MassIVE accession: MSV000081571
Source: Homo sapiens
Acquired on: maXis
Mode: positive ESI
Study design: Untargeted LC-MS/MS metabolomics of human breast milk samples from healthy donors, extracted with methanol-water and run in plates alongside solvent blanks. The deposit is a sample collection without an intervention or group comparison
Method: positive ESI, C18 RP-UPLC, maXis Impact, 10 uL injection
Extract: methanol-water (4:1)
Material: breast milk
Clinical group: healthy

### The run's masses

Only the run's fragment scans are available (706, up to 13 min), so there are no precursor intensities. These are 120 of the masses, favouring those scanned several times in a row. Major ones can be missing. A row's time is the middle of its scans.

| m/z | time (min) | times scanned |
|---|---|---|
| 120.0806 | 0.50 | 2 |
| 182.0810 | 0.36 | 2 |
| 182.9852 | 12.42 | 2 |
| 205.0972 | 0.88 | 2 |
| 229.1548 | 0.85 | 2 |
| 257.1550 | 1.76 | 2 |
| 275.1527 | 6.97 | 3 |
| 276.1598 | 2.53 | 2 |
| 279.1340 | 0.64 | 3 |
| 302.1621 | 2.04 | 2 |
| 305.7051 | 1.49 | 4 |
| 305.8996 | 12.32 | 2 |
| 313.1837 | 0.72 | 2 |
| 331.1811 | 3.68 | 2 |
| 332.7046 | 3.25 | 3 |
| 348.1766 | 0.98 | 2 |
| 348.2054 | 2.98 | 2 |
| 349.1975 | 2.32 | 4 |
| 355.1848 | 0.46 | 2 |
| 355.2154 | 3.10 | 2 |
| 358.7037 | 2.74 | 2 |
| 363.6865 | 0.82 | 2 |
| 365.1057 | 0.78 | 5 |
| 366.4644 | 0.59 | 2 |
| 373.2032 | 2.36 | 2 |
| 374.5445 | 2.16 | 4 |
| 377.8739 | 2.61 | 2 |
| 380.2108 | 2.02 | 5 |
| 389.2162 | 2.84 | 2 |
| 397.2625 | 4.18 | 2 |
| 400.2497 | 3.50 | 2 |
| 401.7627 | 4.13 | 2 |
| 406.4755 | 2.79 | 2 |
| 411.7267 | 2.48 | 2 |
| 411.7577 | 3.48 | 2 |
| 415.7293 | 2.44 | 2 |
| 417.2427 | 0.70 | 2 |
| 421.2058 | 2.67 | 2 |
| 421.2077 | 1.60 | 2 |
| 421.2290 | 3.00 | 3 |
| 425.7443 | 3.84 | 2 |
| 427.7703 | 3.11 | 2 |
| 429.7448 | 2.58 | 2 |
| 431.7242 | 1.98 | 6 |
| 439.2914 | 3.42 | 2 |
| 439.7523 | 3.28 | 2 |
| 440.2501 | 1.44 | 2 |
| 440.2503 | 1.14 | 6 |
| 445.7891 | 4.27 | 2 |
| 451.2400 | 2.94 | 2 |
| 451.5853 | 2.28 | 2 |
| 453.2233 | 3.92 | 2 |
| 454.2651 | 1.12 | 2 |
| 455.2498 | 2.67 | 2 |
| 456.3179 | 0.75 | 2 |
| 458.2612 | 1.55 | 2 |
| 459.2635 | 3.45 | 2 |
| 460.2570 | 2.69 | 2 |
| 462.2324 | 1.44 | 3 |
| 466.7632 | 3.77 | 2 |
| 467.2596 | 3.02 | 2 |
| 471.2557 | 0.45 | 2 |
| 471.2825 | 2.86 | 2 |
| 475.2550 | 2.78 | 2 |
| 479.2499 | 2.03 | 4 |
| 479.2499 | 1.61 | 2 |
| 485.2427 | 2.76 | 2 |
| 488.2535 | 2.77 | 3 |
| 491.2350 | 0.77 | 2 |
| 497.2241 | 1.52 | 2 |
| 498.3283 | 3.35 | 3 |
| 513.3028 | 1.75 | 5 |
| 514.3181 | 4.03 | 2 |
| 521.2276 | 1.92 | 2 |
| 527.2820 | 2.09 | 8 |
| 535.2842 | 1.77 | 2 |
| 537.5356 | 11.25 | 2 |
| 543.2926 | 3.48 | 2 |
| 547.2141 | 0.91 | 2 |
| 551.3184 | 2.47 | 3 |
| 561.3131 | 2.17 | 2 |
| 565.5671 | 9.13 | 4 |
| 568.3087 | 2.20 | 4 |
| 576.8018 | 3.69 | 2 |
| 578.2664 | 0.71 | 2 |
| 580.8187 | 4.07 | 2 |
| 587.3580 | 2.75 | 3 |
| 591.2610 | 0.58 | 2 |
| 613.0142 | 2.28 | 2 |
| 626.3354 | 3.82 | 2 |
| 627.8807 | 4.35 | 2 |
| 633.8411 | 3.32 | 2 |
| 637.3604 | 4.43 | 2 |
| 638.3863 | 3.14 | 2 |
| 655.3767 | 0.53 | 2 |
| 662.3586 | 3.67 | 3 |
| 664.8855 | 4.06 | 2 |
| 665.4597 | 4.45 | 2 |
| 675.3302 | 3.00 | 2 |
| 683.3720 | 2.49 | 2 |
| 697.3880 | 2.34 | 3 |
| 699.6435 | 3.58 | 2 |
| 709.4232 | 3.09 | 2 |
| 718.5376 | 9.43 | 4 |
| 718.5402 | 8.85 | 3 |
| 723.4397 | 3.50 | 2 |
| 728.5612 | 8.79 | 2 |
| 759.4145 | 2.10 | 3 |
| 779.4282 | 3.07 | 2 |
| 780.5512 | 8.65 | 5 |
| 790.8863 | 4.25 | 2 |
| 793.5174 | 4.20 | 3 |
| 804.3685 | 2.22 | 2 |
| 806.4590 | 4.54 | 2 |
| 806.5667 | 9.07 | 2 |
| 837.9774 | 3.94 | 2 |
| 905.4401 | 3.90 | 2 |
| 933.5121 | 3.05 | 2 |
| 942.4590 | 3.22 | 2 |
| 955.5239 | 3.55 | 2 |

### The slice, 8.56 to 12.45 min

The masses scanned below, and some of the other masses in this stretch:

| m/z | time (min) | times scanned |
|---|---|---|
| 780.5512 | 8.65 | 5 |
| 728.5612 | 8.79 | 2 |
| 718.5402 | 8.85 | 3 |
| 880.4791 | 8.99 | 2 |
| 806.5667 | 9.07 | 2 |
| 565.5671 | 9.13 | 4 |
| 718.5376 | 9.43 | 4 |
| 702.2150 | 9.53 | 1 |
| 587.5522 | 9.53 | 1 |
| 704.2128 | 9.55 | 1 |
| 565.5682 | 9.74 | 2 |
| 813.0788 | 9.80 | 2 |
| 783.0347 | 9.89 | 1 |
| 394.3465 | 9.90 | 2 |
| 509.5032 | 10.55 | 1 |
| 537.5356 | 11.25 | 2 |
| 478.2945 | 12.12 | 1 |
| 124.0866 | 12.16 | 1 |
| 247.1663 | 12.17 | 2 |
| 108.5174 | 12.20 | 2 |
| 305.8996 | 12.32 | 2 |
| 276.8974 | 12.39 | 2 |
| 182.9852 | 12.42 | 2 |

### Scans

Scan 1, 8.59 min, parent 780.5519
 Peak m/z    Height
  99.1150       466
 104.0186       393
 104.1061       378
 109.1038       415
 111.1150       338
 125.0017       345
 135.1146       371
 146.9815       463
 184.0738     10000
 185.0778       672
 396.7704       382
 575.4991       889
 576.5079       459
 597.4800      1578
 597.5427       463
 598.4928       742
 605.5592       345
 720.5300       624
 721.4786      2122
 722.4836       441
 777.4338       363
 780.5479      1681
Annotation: Ion formula probably C42H80NNaO8P+.
Fragment ions:
  146.9815 = C2H5NaO4P+
  575.4991 = C35H68NaO4+
  597.5427 = C37H73O5+
  720.5300 = C40H76NNaO6P+
  721.4786 = C39H71NaO8P+
  780.5479 = C42H80NNaO8P+ (precursor)

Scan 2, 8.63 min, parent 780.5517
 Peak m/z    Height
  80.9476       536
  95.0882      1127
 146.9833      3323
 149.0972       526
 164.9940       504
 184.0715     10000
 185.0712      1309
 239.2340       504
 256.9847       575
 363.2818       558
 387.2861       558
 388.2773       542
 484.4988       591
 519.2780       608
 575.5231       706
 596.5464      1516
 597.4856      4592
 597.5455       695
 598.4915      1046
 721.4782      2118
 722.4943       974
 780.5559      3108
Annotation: Ion formula probably C44H79NO8P+.

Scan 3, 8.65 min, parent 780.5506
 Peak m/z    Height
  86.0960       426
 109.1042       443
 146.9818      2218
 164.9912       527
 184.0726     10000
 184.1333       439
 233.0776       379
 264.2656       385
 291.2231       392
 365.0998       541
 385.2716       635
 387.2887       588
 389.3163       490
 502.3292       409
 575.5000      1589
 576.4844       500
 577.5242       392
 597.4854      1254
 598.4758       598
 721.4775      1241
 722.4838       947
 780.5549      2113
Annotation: Ion formula probably C42H80NNaO8P+. Class: Glycerophospholipids.
Fragment ions:
  86.0960 = C5H12N+
  146.9818 = C2H5NaO4P+
  184.1333 = C10H18NO2+
  575.5000 = C35H68NaO4+
  721.4775 = C39H71NaO8P+
  780.5549 = C42H80NNaO8P+ (precursor)

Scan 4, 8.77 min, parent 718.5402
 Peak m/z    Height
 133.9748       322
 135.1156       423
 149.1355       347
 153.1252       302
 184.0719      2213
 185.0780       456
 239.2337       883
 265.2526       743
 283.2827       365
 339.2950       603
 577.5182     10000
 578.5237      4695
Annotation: Ion formula C39H77NO8P+; adduct and structure open. A better scan would help confirm this.
Fragment ions:
  265.2526 = C18H33O+
  577.5182 = C37H69O4+

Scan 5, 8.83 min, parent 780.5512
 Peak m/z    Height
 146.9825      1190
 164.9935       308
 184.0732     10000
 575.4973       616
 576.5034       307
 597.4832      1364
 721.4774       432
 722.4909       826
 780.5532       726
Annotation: Ion formula probably C42H80NNaO8P+. Class: Glycerophospholipids.
Fragment ions:
  146.9825 = C2H5NaO4P+
  721.4774 = C39H71NaO8P+
  780.5532 = C42H80NNaO8P+ (precursor)

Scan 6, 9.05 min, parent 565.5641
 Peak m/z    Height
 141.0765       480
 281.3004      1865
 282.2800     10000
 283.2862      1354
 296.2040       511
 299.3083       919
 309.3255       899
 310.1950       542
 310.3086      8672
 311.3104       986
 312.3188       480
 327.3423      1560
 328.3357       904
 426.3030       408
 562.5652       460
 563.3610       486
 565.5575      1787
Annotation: Ion formula C36H73N2O2+; adduct and structure open. A better scan would help confirm this.

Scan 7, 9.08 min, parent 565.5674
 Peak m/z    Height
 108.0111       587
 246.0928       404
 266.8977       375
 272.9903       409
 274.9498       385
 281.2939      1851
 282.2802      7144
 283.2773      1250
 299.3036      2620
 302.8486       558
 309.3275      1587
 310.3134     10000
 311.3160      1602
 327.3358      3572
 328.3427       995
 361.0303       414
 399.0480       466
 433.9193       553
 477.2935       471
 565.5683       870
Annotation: Ion formula C36H73N2O2+; adduct and structure open. A better scan would help confirm this.

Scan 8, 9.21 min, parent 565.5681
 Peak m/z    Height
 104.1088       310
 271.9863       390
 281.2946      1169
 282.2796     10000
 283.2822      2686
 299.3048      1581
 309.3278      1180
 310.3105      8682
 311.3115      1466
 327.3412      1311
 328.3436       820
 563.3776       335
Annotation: [M+H]+ of C36H72N2O2; probably N-[2-(hexadecanoylamino)ethyl]octadecanamide, CCCCCCCCCCCCCCCCCC(=O)NCCNC(=O)CCCCCCCCCCCCCCC or a near isomer. Class: Fatty Acyls.
Fragment ions:
  281.2946 = C18H37N2+
  282.2796 = C18H36NO+
  299.3048 = C18H39N2O+
  309.3278 = C20H41N2+
  310.3105 = C20H40NO+

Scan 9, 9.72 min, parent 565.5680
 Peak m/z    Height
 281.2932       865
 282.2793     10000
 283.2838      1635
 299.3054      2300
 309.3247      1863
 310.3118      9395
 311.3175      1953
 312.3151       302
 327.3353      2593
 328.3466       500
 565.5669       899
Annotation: [M+H]+ of C36H72N2O2; probably N-[2-(hexadecanoylamino)ethyl]octadecanamide, CCCCCCCCCCCCCCCCCC(=O)NCCNC(=O)CCCCCCCCCCCCCCC or a near isomer.
Fragment ions:
  282.2793 = C18H36NO+
  299.3054 = C18H39N2O+
  309.3247 = C20H41N2+
  310.3118 = C20H40NO+
  327.3353 = C20H43N2O+
  565.5669 = C36H73N2O2+ (precursor)

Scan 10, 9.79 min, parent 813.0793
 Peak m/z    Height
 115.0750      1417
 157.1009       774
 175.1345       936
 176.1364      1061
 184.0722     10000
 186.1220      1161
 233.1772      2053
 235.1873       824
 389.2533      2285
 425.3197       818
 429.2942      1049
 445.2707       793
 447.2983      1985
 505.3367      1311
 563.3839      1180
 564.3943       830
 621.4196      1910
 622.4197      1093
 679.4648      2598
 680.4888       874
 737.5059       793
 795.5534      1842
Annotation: Low-mass fragments fit 157.1009 C12H13+. No formula scored well. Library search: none.

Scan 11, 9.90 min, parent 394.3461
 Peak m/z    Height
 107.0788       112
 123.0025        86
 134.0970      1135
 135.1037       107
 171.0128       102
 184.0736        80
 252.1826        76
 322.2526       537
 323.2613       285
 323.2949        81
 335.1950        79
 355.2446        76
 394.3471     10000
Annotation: Tentatively DODPA, CC(C)(C)CC(C)(C)c1ccc(Nc2ccc(C(C)(C)CC(C)(C)C)cc2)cc1 (C28H43N, [M+H]+).
Fragment ions:
  134.0970 = C9H12N+
  322.2526 = C23H32N+
  323.2613 = C23H33N+•
  394.3471 = C28H44N+ (precursor)
Possible structures for C28H43N [M+H]+ (probability):
  DODPA, CC(C)(C)CC(C)(C)c1ccc(Nc2ccc(C(C)(C)CC(C)(C)C)cc2)cc1 (0.68)
  CCCCCC(C)(C)c1ccc(Nc2ccc(C(C)(C)CCCCC)cc2)cc1 (0.12)
  CCC(C)(C)C(C)(C)c1ccc(Nc2ccc(C(C)(C)C(C)(C)CC)cc2)cc1 (0.04)
  other (0.16)

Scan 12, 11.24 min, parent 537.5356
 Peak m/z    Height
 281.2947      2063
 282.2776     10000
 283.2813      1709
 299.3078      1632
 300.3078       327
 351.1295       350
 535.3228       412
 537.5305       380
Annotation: [M+H]+ of C34H68N2O2; a weak lead is N-[2-(hexadecanoylamino)ethyl]hexadecanamide, CCCCCCCCCCCCCCCC(=O)NCCNC(=O)CCCCCCCCCCCCCCC or something close to it. A better scan would help confirm this.
Fragment ions:
  281.2947 = C18H37N2+
  282.2776 = C18H36NO+
  537.5305 = C34H69N2O2+ (precursor)

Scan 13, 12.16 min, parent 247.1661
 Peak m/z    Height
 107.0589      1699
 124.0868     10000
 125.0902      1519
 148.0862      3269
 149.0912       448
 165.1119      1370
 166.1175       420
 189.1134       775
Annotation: Ion formula C12H19N6+; adduct and structure open. A better scan would help confirm this.
Fragment ions:
  124.0868 = C6H10N3+
  148.0862 = C8H10N3+
  189.1134 = C10H13N4+

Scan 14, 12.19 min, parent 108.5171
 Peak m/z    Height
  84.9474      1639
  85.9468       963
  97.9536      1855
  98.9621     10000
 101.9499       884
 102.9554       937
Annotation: Likely inorganic or metal-containing ion.

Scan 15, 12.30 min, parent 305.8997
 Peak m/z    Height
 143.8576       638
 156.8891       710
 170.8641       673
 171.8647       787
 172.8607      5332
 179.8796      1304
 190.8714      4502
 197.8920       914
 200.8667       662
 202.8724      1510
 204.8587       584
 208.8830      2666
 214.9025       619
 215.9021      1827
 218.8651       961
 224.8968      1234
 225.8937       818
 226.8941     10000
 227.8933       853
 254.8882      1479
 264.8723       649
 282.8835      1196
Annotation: Likely inorganic or metal-containing ion.

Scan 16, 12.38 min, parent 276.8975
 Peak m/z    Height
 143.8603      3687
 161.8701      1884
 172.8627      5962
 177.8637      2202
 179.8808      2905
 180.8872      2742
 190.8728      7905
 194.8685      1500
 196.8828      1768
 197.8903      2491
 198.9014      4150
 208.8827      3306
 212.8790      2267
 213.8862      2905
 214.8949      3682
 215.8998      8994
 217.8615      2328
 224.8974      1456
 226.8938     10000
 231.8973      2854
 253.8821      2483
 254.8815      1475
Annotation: Likely inorganic or metal-containing ion.

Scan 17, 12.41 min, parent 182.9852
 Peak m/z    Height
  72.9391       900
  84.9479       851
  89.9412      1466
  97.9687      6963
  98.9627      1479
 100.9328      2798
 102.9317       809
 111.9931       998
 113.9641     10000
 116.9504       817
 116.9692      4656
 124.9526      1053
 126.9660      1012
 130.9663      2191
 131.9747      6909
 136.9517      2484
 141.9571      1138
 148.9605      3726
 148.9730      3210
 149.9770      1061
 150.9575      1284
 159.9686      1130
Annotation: Likely inorganic or metal-containing ion.

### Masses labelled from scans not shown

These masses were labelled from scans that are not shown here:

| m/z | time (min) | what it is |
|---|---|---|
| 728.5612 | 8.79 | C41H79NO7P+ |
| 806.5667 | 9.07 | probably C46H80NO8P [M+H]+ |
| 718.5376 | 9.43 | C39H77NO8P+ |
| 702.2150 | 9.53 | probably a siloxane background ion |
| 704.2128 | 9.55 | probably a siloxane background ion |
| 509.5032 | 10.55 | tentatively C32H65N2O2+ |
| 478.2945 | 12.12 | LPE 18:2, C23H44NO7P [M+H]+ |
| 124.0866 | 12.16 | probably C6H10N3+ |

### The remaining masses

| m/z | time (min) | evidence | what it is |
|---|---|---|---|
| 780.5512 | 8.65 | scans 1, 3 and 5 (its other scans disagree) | tentatively C42H80NNaO8P+ |
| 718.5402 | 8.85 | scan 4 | probably C39H77NO8P+ |
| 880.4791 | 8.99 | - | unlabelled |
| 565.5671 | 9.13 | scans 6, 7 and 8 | likely N-[2-(hexadecanoylamino)ethyl]octadecanamide or an isomer, C36H72N2O2 [M+H]+, usually a lab contaminant |
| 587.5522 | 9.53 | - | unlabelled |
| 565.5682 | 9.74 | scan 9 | likely N-[2-(hexadecanoylamino)ethyl]octadecanamide or an isomer, C36H72N2O2 [M+H]+, usually a lab contaminant |
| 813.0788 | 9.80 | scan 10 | unlabelled |
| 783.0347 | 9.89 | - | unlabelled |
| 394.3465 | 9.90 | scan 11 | tentatively DODPA, C28H43N [M+H]+, usually a lab contaminant |
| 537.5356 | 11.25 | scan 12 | tentatively N-[2-(hexadecanoylamino)ethyl]hexadecanamide or an isomer, C34H68N2O2 [M+H]+, usually a lab contaminant |
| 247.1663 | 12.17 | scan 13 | probably C12H19N6+ |
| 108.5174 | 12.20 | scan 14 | probably an inorganic or metal-containing ion |
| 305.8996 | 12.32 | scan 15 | probably an inorganic or metal-containing ion |
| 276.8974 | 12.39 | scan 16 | probably an inorganic or metal-containing ion |
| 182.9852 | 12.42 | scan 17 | probably an inorganic or metal-containing ion |